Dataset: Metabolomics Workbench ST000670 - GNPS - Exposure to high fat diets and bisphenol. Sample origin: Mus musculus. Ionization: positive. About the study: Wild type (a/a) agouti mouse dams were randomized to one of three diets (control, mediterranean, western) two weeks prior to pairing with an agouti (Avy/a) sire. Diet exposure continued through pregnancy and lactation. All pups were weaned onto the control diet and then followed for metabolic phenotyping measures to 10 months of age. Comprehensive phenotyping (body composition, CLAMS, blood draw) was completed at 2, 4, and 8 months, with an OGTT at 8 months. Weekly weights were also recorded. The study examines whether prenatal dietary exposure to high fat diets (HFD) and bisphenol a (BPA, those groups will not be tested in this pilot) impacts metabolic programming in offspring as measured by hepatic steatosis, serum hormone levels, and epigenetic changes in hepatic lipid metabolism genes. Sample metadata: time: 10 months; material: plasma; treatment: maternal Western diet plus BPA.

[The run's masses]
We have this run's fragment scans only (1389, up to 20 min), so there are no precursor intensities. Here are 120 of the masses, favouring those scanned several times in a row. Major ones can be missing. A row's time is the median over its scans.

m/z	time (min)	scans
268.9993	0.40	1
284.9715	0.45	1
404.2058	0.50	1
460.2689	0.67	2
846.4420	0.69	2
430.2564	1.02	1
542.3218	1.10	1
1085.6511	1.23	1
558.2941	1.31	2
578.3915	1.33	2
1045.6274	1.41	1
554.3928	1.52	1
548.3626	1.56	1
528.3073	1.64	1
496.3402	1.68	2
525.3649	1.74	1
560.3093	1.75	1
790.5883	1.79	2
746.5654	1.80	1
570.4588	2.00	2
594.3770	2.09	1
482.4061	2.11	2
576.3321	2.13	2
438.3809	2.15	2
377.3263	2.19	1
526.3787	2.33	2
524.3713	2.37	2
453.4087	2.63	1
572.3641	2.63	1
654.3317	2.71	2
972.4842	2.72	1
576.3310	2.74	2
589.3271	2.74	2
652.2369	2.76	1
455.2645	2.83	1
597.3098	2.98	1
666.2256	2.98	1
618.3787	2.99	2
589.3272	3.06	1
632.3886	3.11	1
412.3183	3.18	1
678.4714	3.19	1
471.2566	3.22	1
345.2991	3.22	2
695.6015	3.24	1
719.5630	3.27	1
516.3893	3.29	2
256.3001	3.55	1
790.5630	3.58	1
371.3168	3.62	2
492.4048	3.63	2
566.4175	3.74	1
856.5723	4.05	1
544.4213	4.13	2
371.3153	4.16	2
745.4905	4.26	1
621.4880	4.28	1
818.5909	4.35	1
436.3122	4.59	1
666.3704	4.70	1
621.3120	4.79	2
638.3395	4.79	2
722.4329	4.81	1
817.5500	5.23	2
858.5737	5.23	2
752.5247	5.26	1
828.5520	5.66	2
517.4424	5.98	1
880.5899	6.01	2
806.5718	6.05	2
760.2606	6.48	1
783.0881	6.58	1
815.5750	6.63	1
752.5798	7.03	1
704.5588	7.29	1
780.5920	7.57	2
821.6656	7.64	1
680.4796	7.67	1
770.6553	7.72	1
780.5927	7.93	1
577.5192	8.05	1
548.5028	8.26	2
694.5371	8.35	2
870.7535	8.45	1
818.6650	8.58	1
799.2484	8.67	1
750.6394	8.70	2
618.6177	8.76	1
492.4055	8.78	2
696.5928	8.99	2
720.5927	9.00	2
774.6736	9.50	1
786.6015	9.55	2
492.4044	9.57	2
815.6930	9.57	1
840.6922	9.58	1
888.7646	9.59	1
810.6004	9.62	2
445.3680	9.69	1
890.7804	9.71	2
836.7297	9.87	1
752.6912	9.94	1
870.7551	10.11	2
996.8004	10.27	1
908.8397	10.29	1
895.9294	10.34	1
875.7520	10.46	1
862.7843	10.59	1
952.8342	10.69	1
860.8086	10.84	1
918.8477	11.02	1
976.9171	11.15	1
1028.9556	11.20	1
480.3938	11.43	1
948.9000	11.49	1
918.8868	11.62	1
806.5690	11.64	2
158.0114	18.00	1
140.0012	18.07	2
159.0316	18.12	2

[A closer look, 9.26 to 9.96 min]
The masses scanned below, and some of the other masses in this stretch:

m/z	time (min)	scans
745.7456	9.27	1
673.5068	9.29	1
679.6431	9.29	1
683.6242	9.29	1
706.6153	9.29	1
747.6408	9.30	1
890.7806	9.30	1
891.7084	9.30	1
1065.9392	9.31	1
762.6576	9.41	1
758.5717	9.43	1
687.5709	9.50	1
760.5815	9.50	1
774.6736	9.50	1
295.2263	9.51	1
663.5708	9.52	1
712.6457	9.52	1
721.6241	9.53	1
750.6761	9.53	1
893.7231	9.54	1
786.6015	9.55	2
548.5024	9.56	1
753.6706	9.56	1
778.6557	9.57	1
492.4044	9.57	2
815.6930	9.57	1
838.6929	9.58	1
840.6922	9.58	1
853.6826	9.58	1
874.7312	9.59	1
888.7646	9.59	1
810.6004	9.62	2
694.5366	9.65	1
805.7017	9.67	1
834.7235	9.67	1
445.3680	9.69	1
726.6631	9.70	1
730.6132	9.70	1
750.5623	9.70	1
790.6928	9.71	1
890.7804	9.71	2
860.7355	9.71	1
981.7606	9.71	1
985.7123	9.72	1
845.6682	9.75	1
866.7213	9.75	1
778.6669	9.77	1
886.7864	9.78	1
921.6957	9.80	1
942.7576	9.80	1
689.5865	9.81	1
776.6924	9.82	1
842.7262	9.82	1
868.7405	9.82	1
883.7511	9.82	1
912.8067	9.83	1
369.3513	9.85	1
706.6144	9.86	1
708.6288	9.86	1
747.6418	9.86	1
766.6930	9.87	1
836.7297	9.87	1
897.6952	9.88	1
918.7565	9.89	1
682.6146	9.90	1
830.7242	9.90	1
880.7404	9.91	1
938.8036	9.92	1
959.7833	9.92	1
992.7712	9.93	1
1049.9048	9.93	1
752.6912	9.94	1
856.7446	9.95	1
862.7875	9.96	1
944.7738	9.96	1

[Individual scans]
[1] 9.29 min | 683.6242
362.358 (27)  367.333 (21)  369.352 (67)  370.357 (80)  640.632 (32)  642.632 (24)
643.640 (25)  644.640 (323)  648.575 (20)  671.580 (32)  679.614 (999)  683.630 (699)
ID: Reads as inorganic or metal-containing ion. Confidence 0.80.

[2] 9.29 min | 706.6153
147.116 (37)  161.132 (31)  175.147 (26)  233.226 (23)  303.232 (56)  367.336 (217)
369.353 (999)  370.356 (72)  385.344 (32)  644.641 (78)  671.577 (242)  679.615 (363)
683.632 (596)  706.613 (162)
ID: Lipid CE 20:4;O (C47H76O3, [M+NH4]+); chains and positions are not fixed. Confidence 0.93.
Peak formulas, by exact mass: 303.232 C20H31O2+; 367.336 C27H43+; 369.353 C27H45+; 671.577 C47H75O2+ (H2O + NH3 lost); 706.613 C47H80NO3+ precursor

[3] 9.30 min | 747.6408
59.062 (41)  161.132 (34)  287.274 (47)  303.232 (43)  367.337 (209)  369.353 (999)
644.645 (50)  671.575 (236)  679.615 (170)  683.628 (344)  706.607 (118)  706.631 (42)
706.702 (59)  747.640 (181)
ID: The ion is C49H83N2O3+. This ion alone may not settle the call. Confidence 0.92.
Peak formulas, by exact mass: 287.274 C21H35+; 303.232 C20H31O2+; 367.337 C27H43+; 369.353 C27H45+; 671.575 C47H75O2+ (C2H8N2O lost); 679.615 C45H79N2O2+ (C4H4O lost); 747.640 C49H83N2O3+ precursor

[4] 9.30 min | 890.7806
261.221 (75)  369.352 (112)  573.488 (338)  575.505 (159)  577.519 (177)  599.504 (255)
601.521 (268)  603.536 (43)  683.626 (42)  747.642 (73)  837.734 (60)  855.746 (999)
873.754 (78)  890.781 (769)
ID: Ion C55H104NO7+, likely [M+NH4]+ of C55H100O7; structure open. Confidence 0.97. Likely class: Glycerolipids.
Peak formulas, by exact mass: 261.221 C18H29O+; 369.352 C27H45+; 573.488 C37H65O4+; 575.505 C37H67O4+; 577.519 C37H69O4+; 601.521 C39H69O4+; 603.536 C39H71O4+; 837.734 C55H97O5+ (2 H2O + NH3 lost); 855.746 C55H99O6+ (H2O + NH3 lost); 873.754 C55H101O7+ (NH3 lost); 890.781 C55H104NO7+ precursor

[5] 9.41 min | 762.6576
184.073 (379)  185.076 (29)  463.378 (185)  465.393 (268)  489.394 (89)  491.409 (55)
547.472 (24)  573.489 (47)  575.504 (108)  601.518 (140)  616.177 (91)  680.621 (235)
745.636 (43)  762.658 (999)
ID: The ion is best explained as C47H88NO6+.
Peak formulas, by exact mass: 463.378 C29H51O4+; 465.393 C29H53O4+; 489.394 C31H53O4+; 491.409 C31H55O4+; 547.472 C35H63O4+; 573.489 C37H65O4+; 575.504 C37H67O4+; 601.518 C39H69O4+; 680.621 C42H82NO5+ (C5H6O lost); 745.636 C47H85O6+ (NH3 lost); 762.658 C47H88NO6+ precursor

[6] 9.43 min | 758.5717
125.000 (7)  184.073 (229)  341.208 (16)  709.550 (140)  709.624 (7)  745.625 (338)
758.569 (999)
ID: Fragments are those of a phosphatidylcholine. Mass fits PC 34:2, C42H80NO8P, as [M+H]+.
Peak formulas, by exact mass: 184.073 C5H15NO4P+; 341.208 C15H34O6P+; 758.569 C42H81NO8P+ precursor

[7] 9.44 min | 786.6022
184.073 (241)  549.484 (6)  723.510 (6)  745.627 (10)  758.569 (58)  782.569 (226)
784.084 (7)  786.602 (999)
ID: Level 3: PC 36:2 | C44H84NO8P | [M+H]+.
Peak formulas, by exact mass: 184.073 C5H15NO4P+; 758.569 C42H81NO8P+ (C2H4 lost); 786.602 C44H85NO8P+ precursor

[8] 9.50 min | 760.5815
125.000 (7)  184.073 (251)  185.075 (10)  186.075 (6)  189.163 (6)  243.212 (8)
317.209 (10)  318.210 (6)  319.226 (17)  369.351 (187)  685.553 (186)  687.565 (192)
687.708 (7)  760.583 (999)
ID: Lipid: PC 34:1 (C42H82NO8P, [M+H]+).
Peak formulas, by exact mass: 184.073 C5H15NO4P+; 319.226 C20H31O3+; 369.351 C27H45+; 685.553 C40H78O6P+ (C2H5NO2 lost); 687.565 C40H80O6P+ (C2H3NO2 lost); 760.583 C42H83NO8P+ precursor

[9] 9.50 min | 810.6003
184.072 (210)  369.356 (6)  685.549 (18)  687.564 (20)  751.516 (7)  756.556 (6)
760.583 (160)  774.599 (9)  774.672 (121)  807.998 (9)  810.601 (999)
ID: [M+H]+ of PC 38:4, C46H84NO8P (rule-based lipid annotation).
Peak formulas, by exact mass: 184.072 C5H15NO4P+; 760.583 C42H83NO8P+ (C4H2 lost); 810.601 C46H85NO8P+ precursor

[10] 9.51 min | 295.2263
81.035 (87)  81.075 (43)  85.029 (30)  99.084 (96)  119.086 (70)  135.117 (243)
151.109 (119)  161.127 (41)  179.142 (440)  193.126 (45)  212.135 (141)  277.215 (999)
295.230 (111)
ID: The ion is C18H31O3+. Confidence 1.00.
Peak formulas, by exact mass: 119.086 C9H11+; 135.117 C10H15+; 179.142 C12H19O+; 277.215 C18H29O2+ (H2O lost); 295.230 C18H31O3+ precursor

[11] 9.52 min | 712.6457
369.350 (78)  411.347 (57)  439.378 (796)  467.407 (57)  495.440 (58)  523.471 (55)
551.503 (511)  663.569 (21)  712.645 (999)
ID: triacylglycerol; TG 40:0; C43H82O6; [M+NH4]+.
Peak formulas, by exact mass: 369.350 C27H45+; 411.347 C25H47O4+; 439.378 C27H51O4+; 467.407 C29H55O4+; 495.440 C31H59O4+; 523.471 C33H63O4+; 551.503 C35H67O4+; 712.645 C43H86NO6+ precursor

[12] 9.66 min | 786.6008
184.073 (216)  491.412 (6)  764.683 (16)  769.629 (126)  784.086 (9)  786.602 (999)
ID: PC 36:2, C44H84NO8P, [M+H]+; phosphatidylcholine by its class-specific fragments. Sum composition; the individual chains are not resolved.
Peak formulas, by exact mass: 184.073 C5H15NO4P+; 786.602 C44H85NO8P+ precursor

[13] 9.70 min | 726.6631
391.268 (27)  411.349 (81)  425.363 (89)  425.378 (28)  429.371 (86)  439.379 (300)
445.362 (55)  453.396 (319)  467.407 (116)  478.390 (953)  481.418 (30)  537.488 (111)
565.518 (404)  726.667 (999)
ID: Lipid: TG 41:0 (C44H84O6, [M+NH4]+).
Peak formulas, by exact mass: 411.349 C25H47O4+; 425.363 C26H49O4+; 439.379 C27H51O4+; 453.396 C28H53O4+; 467.407 C29H55O4+; 537.488 C34H65O4+; 565.518 C36H69O4+; 726.667 C44H88NO6+ precursor

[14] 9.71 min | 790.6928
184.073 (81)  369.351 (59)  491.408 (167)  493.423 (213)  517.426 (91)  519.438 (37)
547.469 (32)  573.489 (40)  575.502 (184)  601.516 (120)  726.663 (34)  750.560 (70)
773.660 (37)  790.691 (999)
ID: Lipid: TG 46:3 (C49H88O6, [M+NH4]+).
Peak formulas, by exact mass: 369.351 C27H45+; 491.408 C31H55O4+; 493.423 C31H57O4+; 517.426 C33H57O4+; 519.438 C33H59O4+; 547.469 C35H63O4+; 573.489 C37H65O4+; 575.502 C37H67O4+; 601.516 C39H69O4+; 726.663 C44H88NO6+ (C5H4 lost); 773.660 C49H89O6+ (NH3 lost); 790.691 C49H92NO6+ precursor

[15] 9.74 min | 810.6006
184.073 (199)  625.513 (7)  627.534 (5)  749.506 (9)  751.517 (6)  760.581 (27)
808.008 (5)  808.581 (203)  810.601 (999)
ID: Lipid: PC 38:4 (C46H84NO8P, [M+H]+). Only the total of carbons and double bonds is known.
Peak formulas, by exact mass: 184.073 C5H15NO4P+; 760.581 C42H83NO8P+ (C4H2 lost); 810.601 C46H85NO8P+ precursor

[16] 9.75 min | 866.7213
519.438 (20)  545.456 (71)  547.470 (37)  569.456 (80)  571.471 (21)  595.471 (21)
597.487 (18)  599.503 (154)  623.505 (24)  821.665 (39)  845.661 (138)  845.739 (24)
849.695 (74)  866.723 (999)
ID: [M+NH4]+ of TG 52:7, C55H92O6 (rule-based lipid annotation).
Peak formulas, by exact mass: 519.438 C33H59O4+; 545.456 C35H61O4+; 547.470 C35H63O4+; 569.456 C37H61O4+; 571.471 C37H63O4+; 595.471 C39H63O4+; 597.487 C39H65O4+; 599.503 C39H67O4+; 623.505 C41H67O4+; 821.665 C53H89O6+ (C2H7N lost); 849.695 C55H93O6+ (NH3 lost); 866.723 C55H96NO6+ precursor

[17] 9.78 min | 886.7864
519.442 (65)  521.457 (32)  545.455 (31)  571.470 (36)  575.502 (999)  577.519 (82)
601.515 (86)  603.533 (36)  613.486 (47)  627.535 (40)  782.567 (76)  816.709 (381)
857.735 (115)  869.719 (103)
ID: The ion is C56H104NO6+. Confidence 0.98.
Peak formulas, by exact mass: 519.442 C33H59O4+; 575.502 C37H67O4+; 577.519 C37H69O4+; 601.515 C39H69O4+; 627.535 C41H71O4+; 816.709 C51H94NO6+ (C5H10 lost)

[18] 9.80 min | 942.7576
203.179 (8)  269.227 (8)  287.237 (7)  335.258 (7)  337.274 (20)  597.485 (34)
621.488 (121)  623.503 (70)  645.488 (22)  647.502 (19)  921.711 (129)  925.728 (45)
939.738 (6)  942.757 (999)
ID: Level 3: TG 58:11 | C61H96O6 | [M+NH4]+.
Peak formulas, by exact mass: 203.179 C15H23+; 269.227 C20H29+; 287.237 C20H31O+; 335.258 C21H35O3+; 337.274 C21H37O3+; 597.485 C39H65O4+; 621.488 C41H65O4+; 623.503 C41H67O4+; 645.488 C43H65O4+; 647.502 C43H67O4+; 925.728 C61H97O6+ (NH3 lost); 942.757 C61H100NO6+ precursor

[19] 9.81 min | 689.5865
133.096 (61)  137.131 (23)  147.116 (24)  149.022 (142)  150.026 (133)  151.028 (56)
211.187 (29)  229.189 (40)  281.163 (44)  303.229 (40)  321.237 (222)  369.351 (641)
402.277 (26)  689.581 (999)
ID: Ion formula probably C47H77O3+. A better scan would help confirm this. Confidence 0.73.
Peak formulas, by exact mass: 149.022 C8H5O3+; 369.351 C27H45+; 689.581 C47H77O3+ precursor
Candidates for C47H76O3 [M+H]+, with the chance of each: CCCc1oc(C=CCCCCCCCCC(=O)OC2CCC3(C)C(=CCC4C3CCC3(C)C(C(C)CCCC(C)C)CCC43)C2)c(C)c1C: 0.11; CCCCCC=CCC=CCC=CCC=CCCCC(=O)OOC1CCC2(C)C(=CCC3C2CCC2(C)C(C(C)CCCC(C)C)CCC32)C1: 0.06; none of these: 0.83

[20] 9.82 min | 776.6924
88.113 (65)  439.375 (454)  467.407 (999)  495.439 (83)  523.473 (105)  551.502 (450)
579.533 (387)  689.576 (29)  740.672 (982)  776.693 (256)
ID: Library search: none. No formula scored well. Neutral losses: 2 H2O to 740.672. By mass alone: 88.113 C5H14N+.

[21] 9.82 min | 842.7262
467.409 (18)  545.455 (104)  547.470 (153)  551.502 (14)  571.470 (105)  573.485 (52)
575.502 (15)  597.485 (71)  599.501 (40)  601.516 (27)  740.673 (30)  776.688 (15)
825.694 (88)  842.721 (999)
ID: triacylglycerol; TG 50:5; C53H92O6; [M+NH4]+. Only the total of carbons and double bonds is known.
Peak formulas, by exact mass: 467.409 C29H55O4+; 545.455 C35H61O4+; 547.470 C35H63O4+; 551.502 C35H67O4+; 571.470 C37H63O4+; 573.485 C37H65O4+; 575.502 C37H67O4+; 597.485 C39H65O4+; 599.501 C39H67O4+; 601.516 C39H69O4+; 776.688 C52H90NO3+; 825.694 C53H93O6+ (NH3 lost); 842.721 C53H96NO6+ precursor

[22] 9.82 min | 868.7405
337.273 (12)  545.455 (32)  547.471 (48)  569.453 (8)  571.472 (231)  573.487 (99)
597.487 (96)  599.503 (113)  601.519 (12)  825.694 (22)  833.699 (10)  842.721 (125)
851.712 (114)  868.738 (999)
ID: The ion is C55H98NO6+. Confidence 1.00.
Peak formulas, by exact mass: 337.273 C21H37O3+; 545.455 C35H61O4+; 547.471 C35H63O4+; 571.472 C37H63O4+; 573.487 C37H65O4+; 597.487 C39H65O4+; 599.503 C39H67O4+; 601.519 C39H69O4+; 825.694 C53H93O6+ (C2H5N lost); 833.699 C55H93O5+ (H2O + NH3 lost); 842.721 C53H96NO6+ (C2H2 lost); 851.712 C55H95O6+ (NH3 lost); 868.738 C55H98NO6+ precursor

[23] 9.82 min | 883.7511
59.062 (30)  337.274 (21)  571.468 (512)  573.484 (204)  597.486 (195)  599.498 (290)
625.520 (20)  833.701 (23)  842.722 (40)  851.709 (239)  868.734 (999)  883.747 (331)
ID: The ion is C55H99N2O6+. This ion alone may not settle the call.

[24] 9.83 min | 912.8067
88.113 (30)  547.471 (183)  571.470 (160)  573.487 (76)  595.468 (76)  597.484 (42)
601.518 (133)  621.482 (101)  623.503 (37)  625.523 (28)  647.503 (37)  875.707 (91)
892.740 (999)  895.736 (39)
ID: Ion formula probably C58H106NO6+. Much of the strong signal is not assigned to this ion.

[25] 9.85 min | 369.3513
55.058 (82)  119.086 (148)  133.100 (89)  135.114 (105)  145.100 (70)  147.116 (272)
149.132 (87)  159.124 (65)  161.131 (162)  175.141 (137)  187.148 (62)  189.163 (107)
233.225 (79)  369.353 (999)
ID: The ion is C27H45+. Possibly formed in the source. Confidence 0.95.
Peak formulas, by exact mass: 119.086 C9H11+; 133.100 C10H13+; 147.116 C11H15+; 149.132 C11H17+; 187.148 C14H19+; 189.163 C14H21+; 233.225 C17H29+; 369.353 C27H45+ precursor

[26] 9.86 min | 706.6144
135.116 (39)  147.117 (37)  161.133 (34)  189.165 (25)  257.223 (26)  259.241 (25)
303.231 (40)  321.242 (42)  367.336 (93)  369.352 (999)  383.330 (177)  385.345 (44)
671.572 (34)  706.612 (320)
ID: Lipid CE 20:4;O (C47H76O3, [M+NH4]+); chains and positions are not fixed. Confidence 0.96.
Peak formulas, by exact mass: 321.242 C20H33O3+; 367.336 C27H43+; 369.352 C27H45+; 383.330 C27H43O+; 385.345 C27H45O+; 706.612 C47H80NO3+ precursor

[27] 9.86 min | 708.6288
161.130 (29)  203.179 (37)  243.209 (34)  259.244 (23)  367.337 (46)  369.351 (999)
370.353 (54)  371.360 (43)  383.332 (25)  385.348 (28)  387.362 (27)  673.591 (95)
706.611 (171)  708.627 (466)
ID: Ion C47H82NO3+, likely [M+NH4]+ of C47H78O3; structure open. Confidence 0.95.
Peak formulas, by exact mass: 367.337 C27H43+; 369.351 C27H45+; 673.591 C47H77O2+ (H2O + NH3 lost); 708.627 C47H82NO3+ precursor

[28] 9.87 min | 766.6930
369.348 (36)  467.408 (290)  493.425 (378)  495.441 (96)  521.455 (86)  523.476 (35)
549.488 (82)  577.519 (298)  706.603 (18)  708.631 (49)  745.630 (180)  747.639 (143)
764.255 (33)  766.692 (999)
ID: triacylglycerol; TG 44:1; C47H88O6; [M+NH4]+.
Peak formulas, by exact mass: 467.408 C29H55O4+; 493.425 C31H57O4+; 495.441 C31H59O4+; 521.455 C33H61O4+; 549.488 C35H65O4+; 577.519 C37H69O4+; 766.692 C47H92NO6+ precursor

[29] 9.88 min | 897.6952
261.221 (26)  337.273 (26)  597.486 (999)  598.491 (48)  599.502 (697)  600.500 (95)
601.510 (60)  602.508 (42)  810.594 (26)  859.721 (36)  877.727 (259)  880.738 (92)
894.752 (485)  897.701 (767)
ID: Ion formula probably C57H94NaO6+. Confidence 0.59.

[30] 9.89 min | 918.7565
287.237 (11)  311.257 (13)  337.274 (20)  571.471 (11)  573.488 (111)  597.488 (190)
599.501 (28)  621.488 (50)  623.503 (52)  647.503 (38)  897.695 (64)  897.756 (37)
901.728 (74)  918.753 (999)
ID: Level 3: TG 56:9 | C59H96O6 | [M+NH4]+.
Peak formulas, by exact mass: 287.237 C20H31O+; 311.257 C19H35O3+; 337.274 C21H37O3+; 571.471 C37H63O4+; 573.488 C37H65O4+; 597.488 C39H65O4+; 599.501 C39H67O4+; 621.488 C41H65O4+; 623.503 C41H67O4+; 647.503 C43H67O4+; 901.728 C59H97O6+ (NH3 lost); 918.753 C59H100NO6+ precursor

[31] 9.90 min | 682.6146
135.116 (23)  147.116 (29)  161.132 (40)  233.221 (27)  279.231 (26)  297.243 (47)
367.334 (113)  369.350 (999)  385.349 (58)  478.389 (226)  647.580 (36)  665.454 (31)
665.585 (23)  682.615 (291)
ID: Lipid CE 18:2;O (C45H76O3, [M+NH4]+); chains and positions are not fixed. Confidence 0.91.
Peak formulas, by exact mass: 161.132 C12H17+; 297.243 C18H33O3+; 367.334 C27H43+; 369.350 C27H45+; 682.615 C45H80NO3+ precursor

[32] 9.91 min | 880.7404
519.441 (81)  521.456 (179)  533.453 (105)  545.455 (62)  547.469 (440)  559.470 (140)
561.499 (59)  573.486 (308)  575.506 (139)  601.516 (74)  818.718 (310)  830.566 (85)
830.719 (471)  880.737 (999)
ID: The ion is C56H98NO6+. Confidence 0.93.
Peak formulas, by exact mass: 519.441 C33H59O4+; 521.456 C33H61O4+; 533.453 C34H61O4+; 545.455 C35H61O4+; 547.469 C35H63O4+; 559.470 C36H63O4+; 561.499 C40H65O+; 573.486 C37H65O4+; 601.516 C39H69O4+; 830.719 C52H96NO6+ (C4H2 lost); 880.737 C56H98NO6+ precursor

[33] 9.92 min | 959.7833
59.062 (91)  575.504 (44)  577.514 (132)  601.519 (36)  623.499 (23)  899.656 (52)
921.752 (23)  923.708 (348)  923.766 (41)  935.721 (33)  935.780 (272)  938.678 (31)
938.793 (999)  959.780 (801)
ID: Ion formula probably C61H103N2O6+. This ion alone may not settle the call. Much of the strong signal is not assigned to this ion.

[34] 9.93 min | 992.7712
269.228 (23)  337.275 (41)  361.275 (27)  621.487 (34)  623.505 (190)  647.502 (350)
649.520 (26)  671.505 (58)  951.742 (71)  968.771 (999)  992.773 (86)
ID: The ion is C65H102NO6+.

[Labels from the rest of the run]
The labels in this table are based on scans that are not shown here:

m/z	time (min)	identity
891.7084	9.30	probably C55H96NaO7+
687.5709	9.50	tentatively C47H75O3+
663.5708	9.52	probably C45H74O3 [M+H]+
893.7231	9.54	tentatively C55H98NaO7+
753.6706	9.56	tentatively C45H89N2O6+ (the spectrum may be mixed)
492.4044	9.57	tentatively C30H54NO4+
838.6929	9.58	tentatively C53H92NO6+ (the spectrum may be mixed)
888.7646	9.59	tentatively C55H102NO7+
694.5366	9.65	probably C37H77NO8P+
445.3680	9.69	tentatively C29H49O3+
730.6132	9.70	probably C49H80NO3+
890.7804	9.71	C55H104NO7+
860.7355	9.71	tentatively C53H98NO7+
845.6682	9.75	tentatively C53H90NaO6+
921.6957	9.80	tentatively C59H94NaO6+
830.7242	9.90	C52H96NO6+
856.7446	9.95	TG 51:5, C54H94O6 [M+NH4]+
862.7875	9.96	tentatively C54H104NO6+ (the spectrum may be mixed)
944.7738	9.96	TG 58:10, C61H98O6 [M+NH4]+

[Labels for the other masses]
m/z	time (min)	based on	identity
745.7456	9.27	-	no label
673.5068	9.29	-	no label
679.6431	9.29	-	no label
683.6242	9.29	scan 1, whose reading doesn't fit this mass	no label
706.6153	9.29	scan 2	CE 20:4;O, C47H76O3 [M+NH4]+
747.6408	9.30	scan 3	probably C49H83N2O3+
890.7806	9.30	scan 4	probably C55H100O7 [M+NH4]+
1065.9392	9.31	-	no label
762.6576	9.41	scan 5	C47H88NO6+
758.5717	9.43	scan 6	PC 34:2, C42H80NO8P [M+H]+
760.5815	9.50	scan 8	PC 34:1, C42H82NO8P [M+H]+
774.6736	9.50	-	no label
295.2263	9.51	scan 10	C18H31O3+
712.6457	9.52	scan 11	TG 40:0, C43H82O6 [M+NH4]+
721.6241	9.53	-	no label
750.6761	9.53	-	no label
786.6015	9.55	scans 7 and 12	PC 36:2, C44H84NO8P [M+H]+
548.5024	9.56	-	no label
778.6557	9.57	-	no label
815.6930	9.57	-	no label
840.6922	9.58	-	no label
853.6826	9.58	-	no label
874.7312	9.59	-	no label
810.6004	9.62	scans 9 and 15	PC 38:4, C46H84NO8P [M+H]+
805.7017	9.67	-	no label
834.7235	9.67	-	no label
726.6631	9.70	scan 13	TG 41:0, C44H84O6 [M+NH4]+
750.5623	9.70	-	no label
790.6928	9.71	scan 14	TG 46:3, C49H88O6 [M+NH4]+
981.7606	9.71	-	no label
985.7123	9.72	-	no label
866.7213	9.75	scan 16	TG 52:7, C55H92O6 [M+NH4]+
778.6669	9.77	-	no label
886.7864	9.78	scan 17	C56H104NO6+
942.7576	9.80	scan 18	TG 58:11, C61H96O6 [M+NH4]+
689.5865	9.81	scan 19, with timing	probably [M+H]+ of the molecule that gives 706.6144 (CE 20:4;O)
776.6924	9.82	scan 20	no label
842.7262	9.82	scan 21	TG 50:5, C53H92O6 [M+NH4]+
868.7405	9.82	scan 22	C55H98NO6+
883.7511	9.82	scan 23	probably C55H99N2O6+
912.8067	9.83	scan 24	tentatively C58H106NO6+ (the spectrum may be mixed)
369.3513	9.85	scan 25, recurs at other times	C27H45+ (perhaps background, or a peak's tail)
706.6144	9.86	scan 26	CE 20:4;O, C47H76O3 [M+NH4]+
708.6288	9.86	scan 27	probably C47H78O3 [M+NH4]+
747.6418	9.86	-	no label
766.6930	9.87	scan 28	TG 44:1, C47H88O6 [M+NH4]+
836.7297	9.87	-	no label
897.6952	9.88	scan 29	tentatively C57H94NaO6+
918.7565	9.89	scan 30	TG 56:9, C59H96O6 [M+NH4]+
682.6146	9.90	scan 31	CE 18:2;O, C45H76O3 [M+NH4]+
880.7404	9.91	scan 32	C56H98NO6+
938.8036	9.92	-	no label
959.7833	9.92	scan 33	tentatively C61H103N2O6+ (the spectrum may be mixed)
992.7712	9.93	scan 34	probably C65H102NO6+
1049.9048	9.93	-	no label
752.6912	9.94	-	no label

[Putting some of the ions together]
- At 9.86 min, 2 masses probably come from one molecule, CE 20:4;O (C47H76O3): 706.6144 [M+NH4]+ and 689.5865 [M+H]+.